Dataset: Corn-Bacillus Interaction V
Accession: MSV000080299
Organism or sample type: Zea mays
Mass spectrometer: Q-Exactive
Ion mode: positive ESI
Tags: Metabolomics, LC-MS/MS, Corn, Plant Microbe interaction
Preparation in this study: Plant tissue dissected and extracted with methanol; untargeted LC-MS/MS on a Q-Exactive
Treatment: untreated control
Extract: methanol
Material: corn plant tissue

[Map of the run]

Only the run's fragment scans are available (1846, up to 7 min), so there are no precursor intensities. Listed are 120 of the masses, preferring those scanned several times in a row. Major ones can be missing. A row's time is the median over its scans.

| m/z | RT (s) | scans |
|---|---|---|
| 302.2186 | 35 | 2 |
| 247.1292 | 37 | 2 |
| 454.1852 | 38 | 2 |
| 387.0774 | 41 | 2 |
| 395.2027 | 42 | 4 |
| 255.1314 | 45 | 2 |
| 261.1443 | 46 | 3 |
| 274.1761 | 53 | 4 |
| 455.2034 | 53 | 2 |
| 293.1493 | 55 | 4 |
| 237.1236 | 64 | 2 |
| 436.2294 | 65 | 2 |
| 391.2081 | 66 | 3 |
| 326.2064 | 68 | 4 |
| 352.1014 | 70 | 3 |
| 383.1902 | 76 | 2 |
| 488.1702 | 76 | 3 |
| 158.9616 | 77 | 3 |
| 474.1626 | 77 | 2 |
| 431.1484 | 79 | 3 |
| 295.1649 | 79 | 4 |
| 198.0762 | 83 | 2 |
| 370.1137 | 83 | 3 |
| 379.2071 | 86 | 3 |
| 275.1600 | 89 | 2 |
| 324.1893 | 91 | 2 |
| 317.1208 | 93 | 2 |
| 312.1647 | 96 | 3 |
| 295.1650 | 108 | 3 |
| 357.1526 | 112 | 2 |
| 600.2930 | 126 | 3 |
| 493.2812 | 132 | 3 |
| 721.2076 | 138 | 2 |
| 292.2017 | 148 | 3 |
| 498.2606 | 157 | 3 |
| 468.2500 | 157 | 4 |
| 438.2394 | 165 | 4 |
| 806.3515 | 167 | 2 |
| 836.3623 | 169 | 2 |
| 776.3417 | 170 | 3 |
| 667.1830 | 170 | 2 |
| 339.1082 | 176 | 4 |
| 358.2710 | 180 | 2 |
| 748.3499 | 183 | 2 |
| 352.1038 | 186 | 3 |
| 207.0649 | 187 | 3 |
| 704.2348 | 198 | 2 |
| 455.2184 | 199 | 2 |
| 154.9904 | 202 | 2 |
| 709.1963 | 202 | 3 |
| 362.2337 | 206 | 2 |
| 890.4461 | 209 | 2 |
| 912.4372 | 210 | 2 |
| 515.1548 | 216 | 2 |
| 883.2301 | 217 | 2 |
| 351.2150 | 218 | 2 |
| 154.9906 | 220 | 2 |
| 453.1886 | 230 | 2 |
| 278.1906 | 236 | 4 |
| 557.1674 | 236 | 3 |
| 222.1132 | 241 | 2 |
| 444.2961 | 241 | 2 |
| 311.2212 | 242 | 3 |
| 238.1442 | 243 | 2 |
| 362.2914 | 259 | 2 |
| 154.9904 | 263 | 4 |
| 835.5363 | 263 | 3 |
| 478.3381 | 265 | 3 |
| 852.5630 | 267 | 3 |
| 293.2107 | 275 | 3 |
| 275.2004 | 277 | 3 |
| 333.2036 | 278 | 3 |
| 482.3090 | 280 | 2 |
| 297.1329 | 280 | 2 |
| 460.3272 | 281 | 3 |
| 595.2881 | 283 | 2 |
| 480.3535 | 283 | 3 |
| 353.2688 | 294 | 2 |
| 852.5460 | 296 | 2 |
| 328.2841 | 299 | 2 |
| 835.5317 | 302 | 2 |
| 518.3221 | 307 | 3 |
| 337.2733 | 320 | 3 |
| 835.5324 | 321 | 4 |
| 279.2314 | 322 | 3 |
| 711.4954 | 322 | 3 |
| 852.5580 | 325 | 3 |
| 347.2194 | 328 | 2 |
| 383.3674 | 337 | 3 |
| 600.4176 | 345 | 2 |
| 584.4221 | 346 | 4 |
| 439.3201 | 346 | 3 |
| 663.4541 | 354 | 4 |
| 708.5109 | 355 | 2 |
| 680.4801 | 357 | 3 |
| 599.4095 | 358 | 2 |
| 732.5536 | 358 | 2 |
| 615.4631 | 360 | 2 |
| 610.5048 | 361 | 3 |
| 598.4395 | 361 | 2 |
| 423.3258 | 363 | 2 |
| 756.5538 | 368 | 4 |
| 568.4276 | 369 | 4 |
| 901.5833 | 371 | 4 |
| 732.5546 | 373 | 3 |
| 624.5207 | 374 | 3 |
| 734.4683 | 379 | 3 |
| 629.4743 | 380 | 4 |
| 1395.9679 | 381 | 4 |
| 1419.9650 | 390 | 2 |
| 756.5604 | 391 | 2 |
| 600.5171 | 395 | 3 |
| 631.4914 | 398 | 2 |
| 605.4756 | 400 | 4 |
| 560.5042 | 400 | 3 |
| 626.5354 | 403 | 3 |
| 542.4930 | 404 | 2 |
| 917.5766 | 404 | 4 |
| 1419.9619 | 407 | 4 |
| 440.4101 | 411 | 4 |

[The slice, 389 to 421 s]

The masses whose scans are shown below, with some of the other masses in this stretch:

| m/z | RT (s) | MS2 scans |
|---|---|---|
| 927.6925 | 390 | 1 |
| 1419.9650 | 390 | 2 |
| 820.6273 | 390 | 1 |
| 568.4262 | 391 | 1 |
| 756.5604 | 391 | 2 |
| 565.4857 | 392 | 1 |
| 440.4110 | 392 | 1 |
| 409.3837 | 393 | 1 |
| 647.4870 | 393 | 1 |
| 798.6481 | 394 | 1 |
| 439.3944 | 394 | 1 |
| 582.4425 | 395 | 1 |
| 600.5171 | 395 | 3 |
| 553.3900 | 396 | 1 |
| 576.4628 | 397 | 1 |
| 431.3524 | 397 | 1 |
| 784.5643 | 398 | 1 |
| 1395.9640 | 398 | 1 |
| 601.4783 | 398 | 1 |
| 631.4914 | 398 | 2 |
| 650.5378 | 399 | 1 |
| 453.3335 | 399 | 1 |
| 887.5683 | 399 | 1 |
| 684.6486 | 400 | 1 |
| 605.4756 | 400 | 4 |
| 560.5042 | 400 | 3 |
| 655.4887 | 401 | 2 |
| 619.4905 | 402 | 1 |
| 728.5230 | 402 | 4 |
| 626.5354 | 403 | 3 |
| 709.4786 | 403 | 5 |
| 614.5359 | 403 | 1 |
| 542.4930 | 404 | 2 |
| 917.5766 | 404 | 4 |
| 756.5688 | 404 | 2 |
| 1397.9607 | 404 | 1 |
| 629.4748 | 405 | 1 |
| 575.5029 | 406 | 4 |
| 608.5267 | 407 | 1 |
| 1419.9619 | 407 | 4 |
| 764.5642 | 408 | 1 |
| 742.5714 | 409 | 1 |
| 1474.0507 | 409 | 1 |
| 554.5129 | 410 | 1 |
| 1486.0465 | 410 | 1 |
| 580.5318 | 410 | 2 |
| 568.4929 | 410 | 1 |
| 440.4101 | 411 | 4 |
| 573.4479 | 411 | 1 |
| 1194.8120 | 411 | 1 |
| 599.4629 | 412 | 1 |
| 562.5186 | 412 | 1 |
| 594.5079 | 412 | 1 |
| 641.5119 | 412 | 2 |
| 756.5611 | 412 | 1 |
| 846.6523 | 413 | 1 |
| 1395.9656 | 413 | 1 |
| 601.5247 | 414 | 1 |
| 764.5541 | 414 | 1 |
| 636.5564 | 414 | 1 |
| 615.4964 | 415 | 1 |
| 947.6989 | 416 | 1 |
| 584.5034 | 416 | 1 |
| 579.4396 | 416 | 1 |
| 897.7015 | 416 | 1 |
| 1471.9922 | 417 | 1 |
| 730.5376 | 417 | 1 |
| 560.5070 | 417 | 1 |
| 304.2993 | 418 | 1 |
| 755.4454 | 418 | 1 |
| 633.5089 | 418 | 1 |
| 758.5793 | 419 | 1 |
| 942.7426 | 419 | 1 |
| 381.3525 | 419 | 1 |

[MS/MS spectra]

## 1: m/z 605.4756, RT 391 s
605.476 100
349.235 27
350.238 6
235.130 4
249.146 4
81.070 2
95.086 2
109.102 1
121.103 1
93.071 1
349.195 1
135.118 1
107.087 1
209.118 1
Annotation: C35H66NaO6+; most likely C35H66O6 as [M+Na]+. No structure assigned. (p = 0.87).
Annotated peaks: 605.476 precursor | 349.235 C19H34NaO4+ | 249.146 C13H22NaO3+ | 235.130 C12H20NaO3+ | 95.086 C7H11+ | 93.071 C7H9+ | 81.070 C6H9+

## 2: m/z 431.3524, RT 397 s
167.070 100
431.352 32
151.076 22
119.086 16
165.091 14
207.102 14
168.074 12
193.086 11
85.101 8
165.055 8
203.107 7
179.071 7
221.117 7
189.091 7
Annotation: Composition C28H47O3+; not identified further. (p = 0.93).
Annotated peaks: 431.352 precursor | 221.117 C13H17O3+ | 207.102 C12H15O3+ | 203.107 C13H15O2+ | 193.086 C11H13O3+ | 189.091 C12H13O2+ | 179.071 C10H11O3+ | 167.070 C9H11O3+ | 165.091 C10H13O2+ | 165.055 C9H9O3+ | 151.076 C9H11O2+ | 119.086 C9H11+ | 85.101 C6H13+

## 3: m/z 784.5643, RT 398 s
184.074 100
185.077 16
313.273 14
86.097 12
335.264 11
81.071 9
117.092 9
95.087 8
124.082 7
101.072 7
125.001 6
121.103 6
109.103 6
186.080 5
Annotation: Small ions: 101.072 C4H9N2O+, 95.087 C7H11+, 86.097 C5H12N+, 81.071 C6H9+. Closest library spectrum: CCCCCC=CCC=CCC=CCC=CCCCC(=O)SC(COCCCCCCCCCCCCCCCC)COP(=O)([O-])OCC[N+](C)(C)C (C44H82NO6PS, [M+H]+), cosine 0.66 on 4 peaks; too weak to name it.

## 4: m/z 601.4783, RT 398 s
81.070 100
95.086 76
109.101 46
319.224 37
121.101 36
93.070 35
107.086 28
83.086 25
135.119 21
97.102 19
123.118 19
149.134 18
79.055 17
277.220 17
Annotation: Best ion formula, uncertain: C36H66NaO5+.
Annotated peaks: 319.224 C18H32NaO3+ | 121.101 C9H13+ | 109.101 C8H13+ | 107.086 C8H11+ | 97.102 C7H13+ | 95.086 C7H11+ | 93.070 C7H9+ | 83.086 C6H11+ | 81.070 C6H9+ | 79.055 C6H7+

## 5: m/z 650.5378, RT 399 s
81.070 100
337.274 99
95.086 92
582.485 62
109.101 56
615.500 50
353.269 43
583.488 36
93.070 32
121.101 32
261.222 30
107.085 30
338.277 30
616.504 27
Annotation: Best ion formula, uncertain: C39H72NO6+. This spectrum alone may not be enough to confirm it. (p = 0.67).
Annotated peaks: 616.504 C39H68O5+• | 615.500 C39H67O5+ | 353.269 C21H37O4+ | 337.274 C21H37O3+ | 261.222 C18H29O+ | 121.101 C9H13+ | 109.101 C8H13+ | 107.085 C8H11+ | 95.086 C7H11+ | 93.070 C7H9+ | 81.070 C6H9+

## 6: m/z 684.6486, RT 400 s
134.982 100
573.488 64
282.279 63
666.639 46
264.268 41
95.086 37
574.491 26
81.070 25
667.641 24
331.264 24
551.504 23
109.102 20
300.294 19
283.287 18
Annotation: Composition C42H86NO5+; not identified further.

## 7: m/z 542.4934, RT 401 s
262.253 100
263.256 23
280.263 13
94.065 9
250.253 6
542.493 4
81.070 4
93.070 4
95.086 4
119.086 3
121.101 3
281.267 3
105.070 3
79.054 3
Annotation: Tentatively the lipid Cer 36:4;O2 (C36H65NO3, [M+H-H2O]+). (p = 0.62).
Annotated peaks: 542.493 precursor | 280.263 C18H34NO+ | 262.253 C18H32N+ | 250.253 C17H32N+ | 94.065 C6H8N+

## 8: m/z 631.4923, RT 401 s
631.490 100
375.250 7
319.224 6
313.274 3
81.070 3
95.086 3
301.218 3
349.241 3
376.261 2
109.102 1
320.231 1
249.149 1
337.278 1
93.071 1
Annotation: Best ion formula, uncertain: C37H68NaO6+.
Annotated peaks: 631.490 precursor | 375.250 C21H36NaO4+ | 319.224 C18H32NaO3+ | 313.274 C19H37O3+ | 301.218 C20H29O2+ | 249.149 C15H21O3+ | 109.102 C8H13+ | 95.086 C7H11+ | 93.071 C7H9+ | 81.070 C6H9+

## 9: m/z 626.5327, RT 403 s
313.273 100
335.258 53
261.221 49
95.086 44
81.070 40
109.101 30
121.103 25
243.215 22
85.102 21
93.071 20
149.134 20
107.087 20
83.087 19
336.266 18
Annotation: Best ion formula, uncertain: C37H72NO6+.
Annotated peaks: 335.258 C21H35O3+ | 313.273 C19H37O3+ | 261.221 C18H29O+ | 109.101 C8H13+ | 95.086 C7H11+ | 93.071 C7H9+ | 85.102 C6H13+ | 83.087 C6H11+ | 81.070 C6H9+

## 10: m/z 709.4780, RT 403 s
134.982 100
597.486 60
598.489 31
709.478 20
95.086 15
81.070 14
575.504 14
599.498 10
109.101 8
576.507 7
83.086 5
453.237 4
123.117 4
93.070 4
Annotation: C38H71NaO8P+; most likely C38H71O8P as [M+Na]+. No structure assigned. (p = 0.93).
Annotated peaks: 709.478 precursor | 599.498 C37H68NaO4+ | 453.237 C22H39NaO6P+ | 134.982 CH5NaO4P+ | 123.117 C9H15+ | 109.101 C8H13+ | 95.086 C7H11+ | 83.086 C6H11+ | 81.070 C6H9+

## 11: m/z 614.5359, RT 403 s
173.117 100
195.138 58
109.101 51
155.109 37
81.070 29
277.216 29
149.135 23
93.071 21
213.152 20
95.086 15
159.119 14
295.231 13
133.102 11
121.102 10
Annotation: Ranked ion formulas (unconfirmed): C36H72NO6+, score 0.78. Top candidate: [M+NH4]+ of C36H68O6. Assuming C36H72NO6+: assigned product ions: 277.216 C18H29O2+, 195.138 C12H19O2+, 173.117 C9H17O3+, 133.102 C10H13+, 121.102 C9H13+, 109.101 C8H13+, 95.086 C7H11+, 93.071 C7H9+, 81.070 C6H9+.

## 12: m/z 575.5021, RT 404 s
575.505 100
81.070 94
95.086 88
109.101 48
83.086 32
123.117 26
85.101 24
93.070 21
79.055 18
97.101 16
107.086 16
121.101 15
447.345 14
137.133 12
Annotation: Ranked ion formulas (unconfirmed): C37H67O4+, score 0.78. Top candidate: [M+H]+ of C37H66O4. Assuming C37H67O4+: fragments: 447.345 C28H47O4+, 137.133 C10H17+, 123.117 C9H15+, 121.101 C9H13+, 109.101 C8H13+, 107.086 C8H11+, 97.101 C7H13+, 95.086 C7H11+, 93.070 C7H9+, 85.101 C6H13+, 83.086 C6H11+, 81.070 C6H9+, 79.055 C6H7+.

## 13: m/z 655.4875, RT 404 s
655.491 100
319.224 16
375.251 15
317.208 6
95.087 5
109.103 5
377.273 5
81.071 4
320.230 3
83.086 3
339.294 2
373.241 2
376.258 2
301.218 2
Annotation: C39H68NaO6+; most likely C39H68O6 as [M+Na]+. No structure assigned. (p = 0.82).
Annotated peaks: 655.491 precursor | 319.224 C18H32NaO3+ | 317.208 C18H30NaO3+ | 301.218 C20H29O2+ | 95.087 C7H11+ | 83.086 C6H11+ | 81.071 C6H9+

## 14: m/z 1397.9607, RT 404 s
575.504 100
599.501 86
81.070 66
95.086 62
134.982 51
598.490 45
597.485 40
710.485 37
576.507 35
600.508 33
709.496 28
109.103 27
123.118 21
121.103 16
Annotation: Small ions: 95.086 C7H11+, 81.070 C6H9+.

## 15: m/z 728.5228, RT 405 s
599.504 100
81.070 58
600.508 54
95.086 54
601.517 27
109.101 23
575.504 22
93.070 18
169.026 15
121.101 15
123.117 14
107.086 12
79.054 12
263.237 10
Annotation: Best ion formula, uncertain: C40H75NO8P+. (p = 0.85).
Annotated peaks: 601.517 C39H69O4+ | 600.508 C35H71NO4P+ | 599.504 C39H67O4+ | 575.504 C37H67O4+ | 263.237 C18H31O+ | 169.026 C4H10O5P+ | 123.117 C9H15+ | 121.101 C9H13+ | 109.101 C8H13+ | 107.086 C8H11+ | 95.086 C7H11+ | 93.070 C7H9+ | 81.070 C6H9+ | 79.054 C6H7+

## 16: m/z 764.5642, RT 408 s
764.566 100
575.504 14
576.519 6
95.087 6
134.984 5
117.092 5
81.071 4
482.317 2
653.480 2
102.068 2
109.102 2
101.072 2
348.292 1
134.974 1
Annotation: Probably HexCer 36:2;O3, C42H79NO9, as [M+Na]+. This scan alone may not settle the call. (p = 0.75).
Annotated peaks: 764.566 precursor | 576.519 C33H70NO6+ | 348.292 C22H38NO2+ | 109.102 C8H13+ | 95.087 C7H11+ | 81.071 C6H9+

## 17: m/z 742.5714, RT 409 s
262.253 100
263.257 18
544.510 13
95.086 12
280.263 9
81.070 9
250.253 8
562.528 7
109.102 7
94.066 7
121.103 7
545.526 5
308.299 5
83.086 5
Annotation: Small ions: 109.102 C8H13+, 95.086 C7H11+, 94.066 C6H8N+, 81.070 C6H9+. Ranked ion formulas (unconfirmed): C40H82NNaO7P+, score 0.38.

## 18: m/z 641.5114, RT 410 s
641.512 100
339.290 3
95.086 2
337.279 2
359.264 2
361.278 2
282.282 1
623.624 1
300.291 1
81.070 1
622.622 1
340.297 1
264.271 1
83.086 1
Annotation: Best ion formula, uncertain: C39H70NaO5+. This scan alone may not settle the call.

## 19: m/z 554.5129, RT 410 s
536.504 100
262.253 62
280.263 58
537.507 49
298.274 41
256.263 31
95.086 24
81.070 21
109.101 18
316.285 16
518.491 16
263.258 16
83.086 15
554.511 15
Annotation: C34H68NO4+; most likely C34H67NO4 as [M+H]+. No structure assigned. (p = 0.96).
Annotated peaks: 554.511 precursor | 536.504 C34H66NO3+ | 518.491 C34H64NO2+ | 316.285 C18H38NO3+ | 298.274 C18H36NO2+ | 280.263 C18H34NO+ | 262.253 C18H32N+ | 256.263 C16H34NO+ | 109.101 C8H13+ | 95.086 C7H11+ | 83.086 C6H11+ | 81.070 C6H9+

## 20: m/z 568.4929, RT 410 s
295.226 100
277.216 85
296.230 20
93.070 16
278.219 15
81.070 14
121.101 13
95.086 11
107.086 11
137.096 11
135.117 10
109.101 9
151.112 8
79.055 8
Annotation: C34H66NO5+; most likely C34H62O5 as [M+NH4]+. No structure assigned. (p = 0.80).
Annotated peaks: 295.226 C18H31O3+ | 277.216 C18H29O2+ | 151.112 C10H15O+ | 137.096 C9H13O+ | 135.117 C10H15+ | 121.101 C9H13+ | 109.101 C8H13+ | 107.086 C8H11+ | 95.086 C7H11+ | 93.070 C7H9+ | 81.070 C6H9+ | 79.055 C6H7+

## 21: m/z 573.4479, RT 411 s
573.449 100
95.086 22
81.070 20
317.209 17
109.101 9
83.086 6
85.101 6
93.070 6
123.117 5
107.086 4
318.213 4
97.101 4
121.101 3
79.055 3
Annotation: Comes out with scan 20, and the two masses fit one molecule, C34H62O5, as [M+NH4]+ there and [M+Na]+ here. The ion is then C34H62NaO5+.
Annotated peaks: 573.449 precursor | 317.209 C18H30NaO3+ | 123.117 C9H15+ | 121.101 C9H13+ | 109.101 C8H13+ | 107.086 C8H11+ | 97.101 C7H13+ | 95.086 C7H11+ | 93.070 C7H9+ | 85.101 C6H13+ | 83.086 C6H11+ | 81.070 C6H9+ | 79.055 C6H7+

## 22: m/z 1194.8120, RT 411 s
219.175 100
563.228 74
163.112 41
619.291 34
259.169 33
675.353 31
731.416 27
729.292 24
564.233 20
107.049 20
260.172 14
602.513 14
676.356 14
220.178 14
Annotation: [M+NH4]+ of C73H108O12, probably Antioxidant 1010, CC(C)(C)c1cc(CCC(=O)OCC(COC(=O)CCc2cc(C(C)(C)C)c(O)c(C(C)(C)C)c2)(COC(=O)CCc2cc(C(C)(C)C)c(O)c(C(C)(C)C)c2)COC(=O)CCc2cc(C(C)(C)C)c(O)c(C(C)(C)C)c2)cc(C(C)(C)C)c1O. (p = 0.82).
Chance of each structure for C73H108O12 [M+NH4]+: Antioxidant 1010, CC(C)(C)c1cc(CCC(=O)OCC(COC(=O)CCc2cc(C(C)(C)C)c(O)c(C(C)(C)C)c2)(COC(=O)CCc2cc(C(C)(C)C)c(O)c(C(C)(C)C)c2)COC(=O)CCc2cc(C(C)(C)C)c(O)c(C(C)(C)C)c2)cc(C(C)(C)C)c1O (0.82) | something else (0.18)
Annotated peaks: 731.416 C44H59O9+ | 729.292 C41H45O12+ | 675.353 C40H51O9+ | 259.169 C17H23O2+ | 219.175 C15H23O+ (piece *Cc1cc(C(C)(C)C)c(O)c(C(C)(C)C)c1) | 163.112 C11H15O+ | 107.049 C7H7O+ hydroxybenzyl

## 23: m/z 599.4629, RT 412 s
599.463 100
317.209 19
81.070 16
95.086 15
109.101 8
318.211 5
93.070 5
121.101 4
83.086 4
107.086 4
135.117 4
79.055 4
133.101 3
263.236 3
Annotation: C36H64NaO5+; most likely C36H64O5 as [M+Na]+. No structure assigned. Another ion of the same compound would help confirm this. (p = 0.84).
Annotated peaks: 599.463 precursor | 317.209 C18H30NaO3+ | 135.117 C10H15+ | 133.101 C10H13+ | 121.101 C9H13+ | 109.101 C8H13+ | 107.086 C8H11+ | 95.086 C7H11+ | 93.070 C7H9+ | 83.086 C6H11+ | 81.070 C6H9+ | 79.055 C6H7+

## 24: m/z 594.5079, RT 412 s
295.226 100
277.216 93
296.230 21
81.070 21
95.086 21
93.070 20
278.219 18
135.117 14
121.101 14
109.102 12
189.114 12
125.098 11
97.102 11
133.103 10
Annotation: Appears at about the same time as scan 23, and together they fit one molecule, C36H64O5, as [M+Na]+ there and [M+NH4]+ here. That would make the ion C36H68NO5+.
Annotated peaks: 295.226 C18H31O3+ | 277.216 C18H29O2+ | 189.114 C12H15NO+• | 135.117 C10H15+ | 121.101 C9H13+ | 109.102 C8H13+ | 97.102 C7H13+ | 95.086 C7H11+ | 93.070 C7H9+ | 81.070 C6H9+

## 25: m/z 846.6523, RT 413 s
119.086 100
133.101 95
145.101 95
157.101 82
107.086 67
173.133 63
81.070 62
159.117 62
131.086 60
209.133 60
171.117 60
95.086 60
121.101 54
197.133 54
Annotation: Small ions: 173.133 C13H17+, 171.117 C13H15+, 159.117 C12H15+, 157.101 C12H13+, 145.101 C11H13+, 133.101 C10H13+, 131.086 C10H11+, 121.101 C9H13+, 119.086 C9H11+, 107.086 C8H11+, 95.086 C7H11+, 81.070 C6H9+.

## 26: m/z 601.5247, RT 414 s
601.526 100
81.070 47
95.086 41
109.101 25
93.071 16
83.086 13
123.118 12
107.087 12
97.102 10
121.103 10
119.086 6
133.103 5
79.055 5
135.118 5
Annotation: Small ions: 119.086 C9H11+, 109.101 C8H13+, 107.087 C8H11+, 97.102 C7H13+, 95.086 C7H11+, 93.071 C7H9+, 83.086 C6H11+, 81.070 C6H9+, 79.055 C6H7+.

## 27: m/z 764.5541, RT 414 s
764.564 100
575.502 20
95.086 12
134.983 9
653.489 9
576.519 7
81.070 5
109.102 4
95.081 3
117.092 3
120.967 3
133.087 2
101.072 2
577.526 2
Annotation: Small ions: 109.102 C8H13+, 101.072 C4H9N2O+, 95.086 C7H11+, 81.070 C6H9+.

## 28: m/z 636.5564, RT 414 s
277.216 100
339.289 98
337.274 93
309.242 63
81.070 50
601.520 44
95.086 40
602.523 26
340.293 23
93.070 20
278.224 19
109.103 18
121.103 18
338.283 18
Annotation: diacylglycerol; DG 36:3; C39H70O5; [M+NH4]+.
Annotated peaks: 602.523 C39H70O4+• | 601.520 C39H69O4+ | 339.289 C21H39O3+ | 338.283 C24H36N+ | 337.274 C21H37O3+ | 309.242 C19H33O3+ | 278.224 C18H30O2+• | 277.216 C18H29O2+ | 95.086 C7H11+ | 93.070 C7H9+ | 81.070 C6H9+

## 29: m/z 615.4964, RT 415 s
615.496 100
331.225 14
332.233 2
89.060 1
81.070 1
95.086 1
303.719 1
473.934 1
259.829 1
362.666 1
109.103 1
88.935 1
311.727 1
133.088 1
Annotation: Best ion formula, uncertain: C37H68NaO5+.
Annotated peaks: 615.496 precursor | 95.086 C7H11+ | 81.070 C6H9+

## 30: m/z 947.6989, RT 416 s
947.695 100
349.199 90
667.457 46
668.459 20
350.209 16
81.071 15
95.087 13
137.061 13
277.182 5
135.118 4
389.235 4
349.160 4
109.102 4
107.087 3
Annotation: Small ions: 95.087 C7H11+, 81.071 C6H9+.

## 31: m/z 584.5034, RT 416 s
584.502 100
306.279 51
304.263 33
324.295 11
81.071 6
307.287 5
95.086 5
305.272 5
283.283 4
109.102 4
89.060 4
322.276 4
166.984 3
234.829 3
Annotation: C38H66NO3+; most likely C38H65NO3 as [M+H]+. No structure assigned. (p = 0.82). Likely class: Fatty Acyls.
Chance of each structure for C38H65NO3 [M+H]+: CCC=CCC=CCC=CCCCCCCCC(=O)NCCOC(=O)CCCCCCCC=CCC=CCCCCC (in silico) (0.11) | something else (0.89)
Annotated peaks: 584.502 precursor | 322.276 C20H36NO2+ | 306.279 C20H36NO+ | 304.263 C20H34NO+ | 109.102 C8H13+ | 95.086 C7H11+ | 81.071 C6H9+

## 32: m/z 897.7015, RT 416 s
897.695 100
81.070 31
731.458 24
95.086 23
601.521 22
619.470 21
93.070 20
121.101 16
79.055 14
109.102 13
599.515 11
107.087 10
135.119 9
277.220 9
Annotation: C57H94NaO6+; most likely C57H94O6 as [M+Na]+. No structure assigned. (p = 0.77).
Annotated peaks: 897.695 precursor | 121.101 C9H13+ | 95.086 C7H11+ | 93.070 C7H9+ | 81.070 C6H9+ | 79.055 C6H7+

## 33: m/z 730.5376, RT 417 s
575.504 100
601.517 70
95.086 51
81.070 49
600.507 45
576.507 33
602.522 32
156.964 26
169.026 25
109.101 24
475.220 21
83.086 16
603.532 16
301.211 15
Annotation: Best ion formula, uncertain: C40H77NO8P+. This scan alone may not settle the call. (p = 0.81).
Annotated peaks: 603.532 C39H71O4+ | 601.517 C39H69O4+ | 575.504 C37H67O4+ | 169.026 C4H10O5P+ | 109.101 C8H13+ | 95.086 C7H11+ | 83.086 C6H11+ | 81.070 C6H9+

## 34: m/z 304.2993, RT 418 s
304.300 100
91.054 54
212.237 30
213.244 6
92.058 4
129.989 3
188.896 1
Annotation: Benzododecinium, CCCCCCCCCCCC[N+](C)(C)Cc1ccccc1 or a close isomer (C21H38N, [M]+). (p = 0.95). Likely class: Benzene and substituted derivatives.
Annotated peaks: 304.300 precursor | 212.237 C14H30N+ | 91.054 C7H7+

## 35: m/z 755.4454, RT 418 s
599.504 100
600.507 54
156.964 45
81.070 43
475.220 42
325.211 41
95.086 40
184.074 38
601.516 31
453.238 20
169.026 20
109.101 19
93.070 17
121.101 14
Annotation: Small ions: 121.101 C9H13+, 109.101 C8H13+, 95.086 C7H11+, 93.070 C7H9+, 81.070 C6H9+.

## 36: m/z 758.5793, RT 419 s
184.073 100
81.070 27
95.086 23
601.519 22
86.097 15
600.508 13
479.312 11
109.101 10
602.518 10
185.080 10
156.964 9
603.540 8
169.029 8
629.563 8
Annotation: Tentatively the lipid SM 36:4;O3 (C41H77N2O7P, [M+NH4]+). (p = 0.56).
Annotated peaks: 479.312 C24H48O7P+ | 184.073 C5H15NO4P+ | 109.101 C8H13+ | 95.086 C7H11+ | 86.097 C5H12N+ | 81.070 C6H9+

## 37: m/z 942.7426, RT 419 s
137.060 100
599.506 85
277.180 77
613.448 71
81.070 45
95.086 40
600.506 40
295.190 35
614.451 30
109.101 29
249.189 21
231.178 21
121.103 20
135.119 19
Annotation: Small ions: 109.101 C8H13+, 95.086 C7H11+, 81.070 C6H9+.

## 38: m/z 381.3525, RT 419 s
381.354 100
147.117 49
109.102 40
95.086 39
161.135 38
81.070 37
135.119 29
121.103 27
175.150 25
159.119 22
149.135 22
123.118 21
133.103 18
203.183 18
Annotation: Composition C28H45+; not identified further. This scan alone may not settle the call.

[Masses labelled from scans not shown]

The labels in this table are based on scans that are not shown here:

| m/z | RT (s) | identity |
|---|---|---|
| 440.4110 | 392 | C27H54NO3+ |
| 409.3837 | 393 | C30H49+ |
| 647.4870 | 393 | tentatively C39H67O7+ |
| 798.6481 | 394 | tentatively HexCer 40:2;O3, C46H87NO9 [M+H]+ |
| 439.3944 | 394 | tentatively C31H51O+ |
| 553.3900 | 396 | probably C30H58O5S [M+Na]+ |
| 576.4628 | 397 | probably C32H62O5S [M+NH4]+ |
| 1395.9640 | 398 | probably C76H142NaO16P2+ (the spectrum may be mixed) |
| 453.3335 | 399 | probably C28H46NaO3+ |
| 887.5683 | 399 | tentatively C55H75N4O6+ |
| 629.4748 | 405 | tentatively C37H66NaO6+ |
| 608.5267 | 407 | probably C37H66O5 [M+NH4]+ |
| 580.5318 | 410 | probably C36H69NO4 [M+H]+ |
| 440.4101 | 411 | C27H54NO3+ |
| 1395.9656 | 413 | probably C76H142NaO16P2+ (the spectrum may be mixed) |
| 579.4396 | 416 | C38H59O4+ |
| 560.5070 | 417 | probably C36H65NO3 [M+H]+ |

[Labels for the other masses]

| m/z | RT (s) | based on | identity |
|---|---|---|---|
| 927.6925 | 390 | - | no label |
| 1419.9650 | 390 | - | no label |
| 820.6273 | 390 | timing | probably [M+Na]+ of the molecule that gives 798.6481 (tentatively HexCer 40:2;O3) |
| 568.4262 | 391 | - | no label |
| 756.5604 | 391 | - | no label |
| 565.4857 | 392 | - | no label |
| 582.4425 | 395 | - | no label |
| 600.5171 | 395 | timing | probably [M+NH4]+ of the molecule that gives 605.4756 (C35H66O6) |
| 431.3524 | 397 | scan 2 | C28H47O3+ |
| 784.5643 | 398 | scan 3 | no label |
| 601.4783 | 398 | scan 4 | tentatively C36H66NaO5+ |
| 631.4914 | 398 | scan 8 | tentatively C37H68NaO6+ |
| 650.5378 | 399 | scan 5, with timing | probably [M+NH4]+ of the molecule that gives 655.4887 (C39H68O6) |
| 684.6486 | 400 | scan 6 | probably C42H86NO5+ |
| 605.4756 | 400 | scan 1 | probably C35H66O6 [M+Na]+ |
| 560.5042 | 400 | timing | probably [M+H]+ of the molecule that gives 542.4930 (tentatively Cer 36:4;O2) |
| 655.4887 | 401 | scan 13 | probably C39H68O6 [M+Na]+ |
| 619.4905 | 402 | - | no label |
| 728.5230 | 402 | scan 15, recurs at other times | tentatively C40H75NO8P+ (perhaps background, or a peak's tail) |
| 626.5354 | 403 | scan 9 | tentatively C37H72NO6+ |
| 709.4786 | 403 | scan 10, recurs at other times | probably C38H71O8P [M+Na]+ (perhaps background, or a peak's tail) |
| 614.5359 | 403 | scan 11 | no label |
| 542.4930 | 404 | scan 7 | tentatively Cer 36:4;O2, C36H65NO3 [M+H-H2O]+ |
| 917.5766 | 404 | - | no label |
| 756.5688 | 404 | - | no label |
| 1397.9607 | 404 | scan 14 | no label |
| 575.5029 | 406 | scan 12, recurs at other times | no label (perhaps background, or a peak's tail) |
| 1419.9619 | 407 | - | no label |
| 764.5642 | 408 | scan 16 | likely HexCer 36:2;O3, C42H79NO9 [M+Na]+ |
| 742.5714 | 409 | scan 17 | no label |
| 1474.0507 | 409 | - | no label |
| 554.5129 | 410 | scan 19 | probably C34H67NO4 [M+H]+ |
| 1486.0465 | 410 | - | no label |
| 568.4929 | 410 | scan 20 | probably C34H62O5 [M+NH4]+ |
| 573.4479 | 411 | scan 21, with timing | probably [M+Na]+ of the molecule that gives 568.4929 (C34H62O5) |
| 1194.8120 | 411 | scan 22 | likely Antioxidant 1010, C73H108O12 [M+NH4]+, usually a lab contaminant |
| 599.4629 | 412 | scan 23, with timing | probably [M+Na]+ of the molecule that gives 594.5079 (C36H64O5) |
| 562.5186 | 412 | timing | probably [M+H-H2O]+ of the molecule that gives 580.5318 (C36H69NO4) |
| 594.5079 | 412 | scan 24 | probably C36H64O5 [M+NH4]+ |
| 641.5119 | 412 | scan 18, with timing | probably [M+Na]+ of the molecule that gives 636.5564 (DG 36:3) |
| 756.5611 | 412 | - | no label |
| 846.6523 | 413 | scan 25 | no label |
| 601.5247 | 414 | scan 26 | no label |
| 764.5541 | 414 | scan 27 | no label |
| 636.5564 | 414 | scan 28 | DG 36:3, C39H70O5 [M+NH4]+ |
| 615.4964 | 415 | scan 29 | tentatively C37H68NaO5+ |
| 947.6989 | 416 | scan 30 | no label |
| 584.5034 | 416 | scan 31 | probably C38H65NO3 [M+H]+ |
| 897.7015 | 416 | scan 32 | probably C57H94O6 [M+Na]+ |
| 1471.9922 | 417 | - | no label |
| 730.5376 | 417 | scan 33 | tentatively C40H77NO8P+ |
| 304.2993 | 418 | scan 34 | Benzododecinium or an isomer, C21H38N [M]+, usually a lab contaminant |
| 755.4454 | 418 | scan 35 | no label |
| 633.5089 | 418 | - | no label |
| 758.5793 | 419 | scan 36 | tentatively SM 36:4;O3, C41H77N2O7P [M+NH4]+ |
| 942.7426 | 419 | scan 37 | no label |
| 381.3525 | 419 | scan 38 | probably C28H45+ |

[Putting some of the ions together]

- At 394 s, 2 masses probably come from one molecule, tentatively HexCer 40:2;O3 (C46H87NO9): 798.6481 [M+H]+ and 820.6273 [M+Na]+.
- At 400 s, 2 masses probably come from one molecule, C35H66O6: 605.4756 [M+Na]+ and 600.5171 [M+NH4]+.
- At 401 s, 2 masses probably come from one molecule, C39H68O6: 655.4887 [M+Na]+ and 650.5378 [M+NH4]+.
- At 404 s, 2 masses probably come from one molecule, tentatively Cer 36:4;O2 (C36H65NO3): 542.4930 [M+H-H2O]+ and 560.5042 [M+H]+.
- At 410 s, 2 masses probably come from one molecule, C36H69NO4: 580.5318 [M+H]+ and 562.5186 [M+H-H2O]+.
- At 410 s, 2 masses probably come from one molecule, C34H62O5: 568.4929 [M+NH4]+ and 573.4479 [M+Na]+.
- At 412 s, 2 masses probably come from one molecule, C36H64O5: 594.5079 [M+NH4]+ and 599.4629 [M+Na]+.
- At 414 s, 2 masses probably come from one molecule, DG 36:3 (C39H70O5): 636.5564 [M+NH4]+ and 641.5119 [M+Na]+.